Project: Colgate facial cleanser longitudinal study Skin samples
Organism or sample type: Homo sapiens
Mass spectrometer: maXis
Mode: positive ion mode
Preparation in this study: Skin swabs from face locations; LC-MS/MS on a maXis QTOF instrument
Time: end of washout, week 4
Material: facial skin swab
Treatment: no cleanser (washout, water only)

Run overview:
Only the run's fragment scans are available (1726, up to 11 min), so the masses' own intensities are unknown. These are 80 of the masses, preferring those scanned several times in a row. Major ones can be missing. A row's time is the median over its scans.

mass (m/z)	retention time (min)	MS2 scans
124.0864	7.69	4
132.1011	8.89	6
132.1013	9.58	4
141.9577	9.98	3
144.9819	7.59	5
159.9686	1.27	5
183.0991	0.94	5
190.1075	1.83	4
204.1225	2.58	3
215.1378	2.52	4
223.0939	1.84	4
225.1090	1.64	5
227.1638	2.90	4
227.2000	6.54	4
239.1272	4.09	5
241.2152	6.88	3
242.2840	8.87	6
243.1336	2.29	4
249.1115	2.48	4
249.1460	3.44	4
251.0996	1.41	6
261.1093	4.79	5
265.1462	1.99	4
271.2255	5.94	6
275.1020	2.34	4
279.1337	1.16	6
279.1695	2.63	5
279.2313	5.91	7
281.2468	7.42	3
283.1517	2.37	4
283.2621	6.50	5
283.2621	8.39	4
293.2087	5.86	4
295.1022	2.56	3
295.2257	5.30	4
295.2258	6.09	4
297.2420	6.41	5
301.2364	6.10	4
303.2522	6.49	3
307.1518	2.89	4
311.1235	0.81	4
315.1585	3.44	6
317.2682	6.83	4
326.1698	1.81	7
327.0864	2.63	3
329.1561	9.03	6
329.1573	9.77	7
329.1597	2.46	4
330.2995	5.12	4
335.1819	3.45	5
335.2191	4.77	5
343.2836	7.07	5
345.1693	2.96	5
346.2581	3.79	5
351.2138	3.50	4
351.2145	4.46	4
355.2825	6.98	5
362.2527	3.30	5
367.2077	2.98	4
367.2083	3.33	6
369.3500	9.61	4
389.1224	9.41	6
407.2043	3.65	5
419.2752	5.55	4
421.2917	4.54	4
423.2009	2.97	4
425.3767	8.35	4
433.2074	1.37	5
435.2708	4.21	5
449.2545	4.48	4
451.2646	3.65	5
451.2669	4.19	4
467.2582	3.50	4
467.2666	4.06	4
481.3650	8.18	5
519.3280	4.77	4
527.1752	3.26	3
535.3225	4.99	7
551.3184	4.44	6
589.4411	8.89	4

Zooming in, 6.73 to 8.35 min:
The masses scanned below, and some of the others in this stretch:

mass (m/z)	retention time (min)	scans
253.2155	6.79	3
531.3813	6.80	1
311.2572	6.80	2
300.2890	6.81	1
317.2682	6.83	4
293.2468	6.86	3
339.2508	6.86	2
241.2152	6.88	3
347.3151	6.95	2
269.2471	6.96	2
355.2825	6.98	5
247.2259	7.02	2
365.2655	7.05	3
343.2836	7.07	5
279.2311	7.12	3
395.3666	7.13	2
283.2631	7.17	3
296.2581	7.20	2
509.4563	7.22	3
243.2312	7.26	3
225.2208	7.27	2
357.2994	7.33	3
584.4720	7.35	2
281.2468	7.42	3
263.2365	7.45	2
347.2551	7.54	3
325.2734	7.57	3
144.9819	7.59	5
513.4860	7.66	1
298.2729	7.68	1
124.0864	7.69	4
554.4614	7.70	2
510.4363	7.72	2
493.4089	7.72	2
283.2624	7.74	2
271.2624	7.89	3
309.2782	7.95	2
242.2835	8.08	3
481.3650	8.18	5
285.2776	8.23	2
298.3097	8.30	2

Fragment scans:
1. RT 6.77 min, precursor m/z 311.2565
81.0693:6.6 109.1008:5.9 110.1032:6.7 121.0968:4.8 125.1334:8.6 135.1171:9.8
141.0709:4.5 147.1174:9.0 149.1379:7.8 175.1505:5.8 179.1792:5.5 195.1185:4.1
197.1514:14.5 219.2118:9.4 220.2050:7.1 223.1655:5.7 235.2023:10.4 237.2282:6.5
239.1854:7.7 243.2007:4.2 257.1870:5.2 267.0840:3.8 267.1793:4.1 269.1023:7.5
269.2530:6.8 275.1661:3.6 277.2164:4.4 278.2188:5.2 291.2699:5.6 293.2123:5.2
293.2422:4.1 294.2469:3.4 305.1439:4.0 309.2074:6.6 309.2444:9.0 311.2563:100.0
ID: Ion formula probably C19H35O3+.

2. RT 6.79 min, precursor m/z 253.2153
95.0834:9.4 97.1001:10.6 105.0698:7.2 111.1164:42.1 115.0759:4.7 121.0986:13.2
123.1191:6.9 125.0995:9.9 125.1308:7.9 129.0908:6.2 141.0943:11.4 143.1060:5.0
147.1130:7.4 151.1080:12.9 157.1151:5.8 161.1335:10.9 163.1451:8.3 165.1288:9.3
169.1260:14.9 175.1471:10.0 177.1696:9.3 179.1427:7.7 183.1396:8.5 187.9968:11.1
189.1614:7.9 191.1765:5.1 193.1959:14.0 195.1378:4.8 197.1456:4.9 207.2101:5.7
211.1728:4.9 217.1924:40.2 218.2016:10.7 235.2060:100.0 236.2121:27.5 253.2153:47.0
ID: Likely formula C16H28O2 ([M+H]+, ion C16H29O2+). A better scan would help confirm this.
Peaks: 253.2153 C16H29O2+ (precursor) | 235.2060 C16H27O+ loss of H2O | 207.2101 C15H27+ loss of CH2O2 | 195.1378 C12H19O2+ loss of C4H10 | 193.1959 C14H25+ loss of C2H4O2 | 179.1427 C12H19O+ loss of C4H10O | 175.1471 C13H19+ | 143.1060 C8H15O2+ | 129.0908 C7H13O2+ | 115.0759 C6H11O2+ | 111.1164 C8H15+ | 105.0698 C8H9+ | 97.1001 C7H13+

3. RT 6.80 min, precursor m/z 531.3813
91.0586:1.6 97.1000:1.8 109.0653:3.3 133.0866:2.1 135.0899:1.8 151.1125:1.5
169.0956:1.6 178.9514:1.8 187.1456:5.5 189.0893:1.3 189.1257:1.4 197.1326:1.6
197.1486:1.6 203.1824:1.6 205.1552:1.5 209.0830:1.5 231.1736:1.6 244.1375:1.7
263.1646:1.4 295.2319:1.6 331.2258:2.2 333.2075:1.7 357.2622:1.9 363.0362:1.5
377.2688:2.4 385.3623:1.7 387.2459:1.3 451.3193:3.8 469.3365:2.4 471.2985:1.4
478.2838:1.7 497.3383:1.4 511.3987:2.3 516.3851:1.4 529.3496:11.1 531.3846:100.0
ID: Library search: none. Formula: undetermined. By mass alone: 151.1125 C10H15O+, 97.1000 C7H13+.

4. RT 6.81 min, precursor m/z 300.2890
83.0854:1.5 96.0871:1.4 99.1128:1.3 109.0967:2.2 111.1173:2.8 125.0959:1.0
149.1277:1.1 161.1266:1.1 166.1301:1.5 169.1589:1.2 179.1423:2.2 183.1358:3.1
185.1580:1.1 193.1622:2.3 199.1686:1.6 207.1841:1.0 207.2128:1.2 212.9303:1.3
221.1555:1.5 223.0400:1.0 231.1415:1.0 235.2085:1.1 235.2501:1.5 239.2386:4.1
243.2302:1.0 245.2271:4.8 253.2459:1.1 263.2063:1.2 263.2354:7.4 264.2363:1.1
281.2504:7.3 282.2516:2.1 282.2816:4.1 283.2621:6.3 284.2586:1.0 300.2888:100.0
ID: Composition C18H38NO2+; not identified further.

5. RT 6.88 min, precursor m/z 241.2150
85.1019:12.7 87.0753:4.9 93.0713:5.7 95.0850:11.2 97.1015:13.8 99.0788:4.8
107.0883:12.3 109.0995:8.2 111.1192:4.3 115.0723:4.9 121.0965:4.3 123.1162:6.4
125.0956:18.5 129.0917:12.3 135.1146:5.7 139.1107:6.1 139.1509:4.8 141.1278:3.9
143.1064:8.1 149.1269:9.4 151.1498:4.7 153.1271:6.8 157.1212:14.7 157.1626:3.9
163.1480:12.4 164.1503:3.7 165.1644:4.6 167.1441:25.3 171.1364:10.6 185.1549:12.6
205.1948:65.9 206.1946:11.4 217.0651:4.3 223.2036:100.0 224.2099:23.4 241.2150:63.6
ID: Likely formula C15H28O2 ([M+H]+, ion C15H29O2+).
Peaks: 241.2150 C15H29O2+ (precursor) | 223.2036 C15H27O+ loss of H2O | 205.1948 C15H25+ loss of 2 H2O | 171.1364 C10H19O2+ loss of C5H10 | 167.1441 C11H19O+ loss of C4H10O | 165.1644 C12H21+ loss of C3H8O2 | 163.1480 C12H19+ | 157.1212 C9H17O2+ loss of C6H12 | 153.1271 C10H17O+ loss of C5H12O | 143.1064 C8H15O2+ loss of C7H14 | 139.1107 C9H15O+ | 129.0917 C7H13O2+ | 125.0956 C8H13O+ | 123.1162 C9H15+ | 97.1015 C7H13+ | 95.0850 C7H11+ | 85.1019 C6H13+

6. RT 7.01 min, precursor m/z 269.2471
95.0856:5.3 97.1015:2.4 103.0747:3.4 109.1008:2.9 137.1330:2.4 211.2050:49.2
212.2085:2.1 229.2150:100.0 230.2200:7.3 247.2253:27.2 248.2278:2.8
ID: Composition C17H33O2+; not identified further. Likely class: Fatty Acyls.
Peaks: 229.2150 C14H29O2+ loss of C3H4 | 211.2050 C14H27O+ loss of C3H6O | 95.0856 C7H11+

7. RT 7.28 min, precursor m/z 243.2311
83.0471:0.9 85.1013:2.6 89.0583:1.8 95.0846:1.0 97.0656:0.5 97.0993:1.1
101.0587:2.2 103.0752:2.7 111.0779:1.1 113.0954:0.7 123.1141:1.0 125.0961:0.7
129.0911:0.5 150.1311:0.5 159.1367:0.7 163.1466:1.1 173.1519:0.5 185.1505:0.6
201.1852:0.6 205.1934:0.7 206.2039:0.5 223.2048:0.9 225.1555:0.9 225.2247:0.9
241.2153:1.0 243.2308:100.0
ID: Likely formula C15H30O2 ([M+H]+, ion C15H31O2+). Likely class: Fatty Acyls.
Ranked candidates for C15H30O2 [M+H]+: Methyl tetradecanoate, CCCCCCCCCCCCCC(=O)OC 16% | Pentadecanoic acid, CCCCCCCCCCCCCCC(=O)O 8% | 10,12-dimethyltridecanoic acid, CC(C)CC(C)CCCCCCCCC(=O)O 3% | none of these 73%
Peaks: 243.2308 C15H31O2+ (precursor) | 201.1852 C12H25O2+ loss of C3H6 | 173.1519 C10H21O2+ loss of C5H10 | 163.1466 C12H19+ | 159.1367 C9H19O2+ loss of C6H12 | 129.0911 C7H13O2+ | 125.0961 C8H13O+ | 113.0954 C7H13O+ | 103.0752 C5H11O2+ | 101.0587 C5H9O2+ | 97.0656 C6H9O+ | 95.0846 C7H11+ | 85.1013 C6H13+

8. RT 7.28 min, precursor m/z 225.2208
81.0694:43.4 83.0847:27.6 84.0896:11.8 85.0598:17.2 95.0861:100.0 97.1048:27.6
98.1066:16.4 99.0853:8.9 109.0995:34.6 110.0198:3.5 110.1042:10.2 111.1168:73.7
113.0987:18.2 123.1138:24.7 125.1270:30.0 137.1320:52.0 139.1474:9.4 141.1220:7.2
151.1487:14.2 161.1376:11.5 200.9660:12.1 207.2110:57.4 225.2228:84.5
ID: Composition C15H29O+; not identified further.
Peaks: 225.2228 C15H29O+ (precursor) | 207.2110 C15H27+ loss of H2O | 151.1487 C11H19+ loss of C4H10O | 139.1474 C10H19+ loss of C5H10O | 137.1320 C10H17+ loss of C5H12O | 111.1168 C8H15+ | 95.0861 C7H11+ | 83.0847 C6H11+ | 81.0694 C6H9+

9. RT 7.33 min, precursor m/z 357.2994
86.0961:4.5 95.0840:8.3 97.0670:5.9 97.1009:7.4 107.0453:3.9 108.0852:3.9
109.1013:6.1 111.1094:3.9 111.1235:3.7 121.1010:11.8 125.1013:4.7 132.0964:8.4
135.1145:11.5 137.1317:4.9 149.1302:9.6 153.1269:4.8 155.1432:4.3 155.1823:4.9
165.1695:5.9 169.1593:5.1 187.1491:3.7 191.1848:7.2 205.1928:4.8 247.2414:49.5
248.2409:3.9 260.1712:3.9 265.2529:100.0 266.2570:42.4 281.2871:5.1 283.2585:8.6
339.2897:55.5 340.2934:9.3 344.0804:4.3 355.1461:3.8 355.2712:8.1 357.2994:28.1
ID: Likely formula C21H40O4 ([M+H]+, ion C21H41O4+). Likely class: Glycerolipids.
Peaks: 357.2994 C21H41O4+ (precursor) | 339.2897 C21H39O3+ loss of H2O | 265.2529 C18H33O+ loss of C3H8O3 | 247.2414 C18H31+ | 169.1593 C11H21O+ | 155.1432 C10H19O+ | 153.1269 C10H17O+ | 137.1317 C10H17+ | 121.1010 C9H13+ | 109.1013 C8H13+ | 97.1009 C7H13+

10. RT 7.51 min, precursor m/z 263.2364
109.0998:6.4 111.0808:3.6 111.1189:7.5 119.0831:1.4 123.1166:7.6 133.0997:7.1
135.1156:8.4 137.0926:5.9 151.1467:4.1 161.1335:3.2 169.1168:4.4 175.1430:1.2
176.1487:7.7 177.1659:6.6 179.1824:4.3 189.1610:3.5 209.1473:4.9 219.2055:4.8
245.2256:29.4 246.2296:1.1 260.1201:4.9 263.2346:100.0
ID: Composition C18H31O+; not identified further.
Peaks: 263.2346 C18H31O+ (precursor) | 245.2256 C18H29+ loss of H2O | 161.1335 C12H17+ | 151.1467 C11H19+ | 135.1156 C10H15+ | 133.0997 C10H13+ | 123.1166 C9H15+ | 111.0808 C7H11O+ | 109.0998 C8H13+

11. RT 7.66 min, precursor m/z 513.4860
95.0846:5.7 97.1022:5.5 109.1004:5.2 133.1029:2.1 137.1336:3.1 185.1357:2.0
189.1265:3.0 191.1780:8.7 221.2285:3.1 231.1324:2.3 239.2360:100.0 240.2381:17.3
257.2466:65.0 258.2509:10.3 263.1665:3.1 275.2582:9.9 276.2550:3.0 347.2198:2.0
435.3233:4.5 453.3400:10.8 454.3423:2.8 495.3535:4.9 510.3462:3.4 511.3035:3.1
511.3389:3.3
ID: Composition C32H65O4+; not identified further.
Peaks: 275.2582 C16H35O3+ | 257.2466 C16H33O2+ | 239.2360 C16H31O+ | 191.1780 C14H23+ | 109.1004 C8H13+ | 97.1022 C7H13+ | 95.0846 C7H11+

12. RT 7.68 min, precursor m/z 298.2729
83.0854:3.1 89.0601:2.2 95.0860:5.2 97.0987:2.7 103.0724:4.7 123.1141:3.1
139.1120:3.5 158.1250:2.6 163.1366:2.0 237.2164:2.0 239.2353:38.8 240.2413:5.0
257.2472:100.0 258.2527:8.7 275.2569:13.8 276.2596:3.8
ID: Composition C18H36NO2+; not identified further.
Peaks: 257.2472 C16H33O2+ loss of C2H3N | 239.2353 C16H31O+ loss of C2H5NO | 95.0860 C7H11+

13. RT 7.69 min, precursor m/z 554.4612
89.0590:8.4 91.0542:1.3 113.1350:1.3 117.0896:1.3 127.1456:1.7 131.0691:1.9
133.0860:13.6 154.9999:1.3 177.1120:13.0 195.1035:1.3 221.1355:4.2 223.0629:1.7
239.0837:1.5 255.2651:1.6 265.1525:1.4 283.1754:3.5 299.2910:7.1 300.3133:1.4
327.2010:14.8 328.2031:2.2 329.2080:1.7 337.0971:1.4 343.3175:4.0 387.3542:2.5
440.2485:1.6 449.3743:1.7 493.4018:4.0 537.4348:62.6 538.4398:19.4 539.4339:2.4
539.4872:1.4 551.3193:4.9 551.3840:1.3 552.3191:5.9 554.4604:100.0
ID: Composition C29H64NO8+; not identified further. Another ion of the same compound would help confirm this.
Peaks: 554.4604 C29H64NO8+ (precursor) | 537.4348 C29H61O8+ loss of NH3 | 327.2010 C14H31O8+ | 283.1754 C12H27O7+

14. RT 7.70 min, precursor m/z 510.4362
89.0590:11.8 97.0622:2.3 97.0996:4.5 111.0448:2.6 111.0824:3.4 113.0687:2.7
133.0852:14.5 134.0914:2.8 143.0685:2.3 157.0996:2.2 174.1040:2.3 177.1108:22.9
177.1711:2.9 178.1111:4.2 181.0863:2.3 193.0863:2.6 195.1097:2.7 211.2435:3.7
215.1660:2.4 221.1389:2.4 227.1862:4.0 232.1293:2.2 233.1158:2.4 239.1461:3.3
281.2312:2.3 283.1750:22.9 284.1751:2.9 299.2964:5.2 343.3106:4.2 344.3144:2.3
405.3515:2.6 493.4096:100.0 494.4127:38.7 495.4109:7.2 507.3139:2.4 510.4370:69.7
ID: [M+NH4]+ of C27H56O7; a weak lead is CCCCCCCCCCCCCCCOCCOCCOCCOCCOCCOCCO or something close to it. Likely class: Organooxygen compounds.
Peaks: 510.4370 C27H60NO7+ (precursor) | 493.4096 C27H57O7+ loss of NH3 | 283.1750 C12H27O7+

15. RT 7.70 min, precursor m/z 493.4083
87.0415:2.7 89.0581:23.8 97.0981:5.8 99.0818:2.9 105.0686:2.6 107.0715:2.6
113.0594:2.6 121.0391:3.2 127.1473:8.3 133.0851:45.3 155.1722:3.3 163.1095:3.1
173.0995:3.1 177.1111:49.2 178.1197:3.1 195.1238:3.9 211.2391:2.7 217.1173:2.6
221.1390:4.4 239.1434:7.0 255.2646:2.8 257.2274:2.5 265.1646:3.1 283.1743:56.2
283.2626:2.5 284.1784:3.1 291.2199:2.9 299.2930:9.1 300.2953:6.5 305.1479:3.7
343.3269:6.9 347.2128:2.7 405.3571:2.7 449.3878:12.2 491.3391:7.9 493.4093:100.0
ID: Elutes with scan 14, and the two masses fit one molecule, C27H56O7, as [M+NH4]+ there and [M+H]+ here. The ion is then C27H57O7+.
Ranked candidates for C27H56O7 [M+H]+: CCCCCCCCCCCCCCCOCCOCCOCCOCCOCCOCCO 45% | CC(C)CCCC(C)CCCC(C)CCOCCOCCOCCOCCOCCOCCO 4% | none of these 51%
Peaks: 493.4093 C27H57O7+ (precursor) | 405.3571 C23H49O5+ loss of C4H8O2 | 299.2930 C19H39O2+ | 283.1743 C12H27O7+ | 265.1646 C12H25O6+ | 257.2274 C19H29+ | 195.1238 C8H19O5+ | 127.1473 C9H19+ | 113.0594 C6H9O2+ | 105.0686 C8H9+

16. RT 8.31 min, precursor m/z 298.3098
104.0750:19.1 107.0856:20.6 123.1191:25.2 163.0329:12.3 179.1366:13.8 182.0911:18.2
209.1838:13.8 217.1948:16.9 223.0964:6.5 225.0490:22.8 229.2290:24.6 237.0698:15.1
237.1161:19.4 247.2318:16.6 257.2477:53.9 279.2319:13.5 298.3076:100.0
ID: Composition C19H40NO+; not identified further. A better scan would help confirm this. Much of the strong signal is not assigned to this ion.

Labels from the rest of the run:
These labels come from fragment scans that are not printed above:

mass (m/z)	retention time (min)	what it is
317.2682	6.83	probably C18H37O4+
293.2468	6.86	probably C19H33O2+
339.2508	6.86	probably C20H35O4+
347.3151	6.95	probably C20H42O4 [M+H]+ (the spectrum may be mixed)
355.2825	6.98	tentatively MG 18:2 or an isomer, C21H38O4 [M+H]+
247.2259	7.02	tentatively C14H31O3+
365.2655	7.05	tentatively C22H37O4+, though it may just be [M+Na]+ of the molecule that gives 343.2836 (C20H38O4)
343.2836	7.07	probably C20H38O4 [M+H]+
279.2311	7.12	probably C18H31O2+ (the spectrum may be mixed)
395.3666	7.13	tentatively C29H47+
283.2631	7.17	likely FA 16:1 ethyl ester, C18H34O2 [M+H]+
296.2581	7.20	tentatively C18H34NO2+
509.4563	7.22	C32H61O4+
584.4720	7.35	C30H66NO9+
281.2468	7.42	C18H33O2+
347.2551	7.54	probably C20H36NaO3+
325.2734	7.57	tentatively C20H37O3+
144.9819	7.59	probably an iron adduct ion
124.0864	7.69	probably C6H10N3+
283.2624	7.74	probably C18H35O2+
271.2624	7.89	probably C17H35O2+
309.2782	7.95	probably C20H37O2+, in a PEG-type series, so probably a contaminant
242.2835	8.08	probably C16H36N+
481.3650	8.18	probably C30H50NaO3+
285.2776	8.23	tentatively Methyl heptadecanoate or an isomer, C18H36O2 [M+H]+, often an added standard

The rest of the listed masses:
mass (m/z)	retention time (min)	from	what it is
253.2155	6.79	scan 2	probably C16H28O2 [M+H]+
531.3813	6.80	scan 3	unassigned
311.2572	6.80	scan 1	tentatively C19H35O3+
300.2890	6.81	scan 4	probably C18H38NO2+
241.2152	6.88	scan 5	probably C15H28O2 [M+H]+
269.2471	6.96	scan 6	C17H33O2+
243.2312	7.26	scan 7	probably C15H30O2 [M+H]+
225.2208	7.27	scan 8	C15H29O+
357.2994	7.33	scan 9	probably C21H40O4 [M+H]+
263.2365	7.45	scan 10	C18H31O+
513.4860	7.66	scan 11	C32H65O4+
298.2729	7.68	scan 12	C18H36NO2+
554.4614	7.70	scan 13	probably C29H64NO8+
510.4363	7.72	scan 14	tentatively CCCCCCCCCCCCCCCOCCOCCOCCOCCOCCOCCO or an isomer, C27H56O7 [M+NH4]+, usually a lab contaminant
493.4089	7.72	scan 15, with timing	probably [M+H]+ of the molecule that gives 510.4363 (tentatively CCCCCCCCCCCCCCCOCCOCCOCCOCCOCCOCCO or an isomer), usually a lab contaminant
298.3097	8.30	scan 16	probably C19H40NO+ (the spectrum may be mixed)

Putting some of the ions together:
- At 7.72 min, 2 masses probably come from one molecule, tentatively CCCCCCCCCCCCCCCOCCOCCOCCOCCOCCOCCO or an isomer (C27H56O7), usually a lab contaminant: 510.4363 [M+NH4]+ and 493.4089 [M+H]+.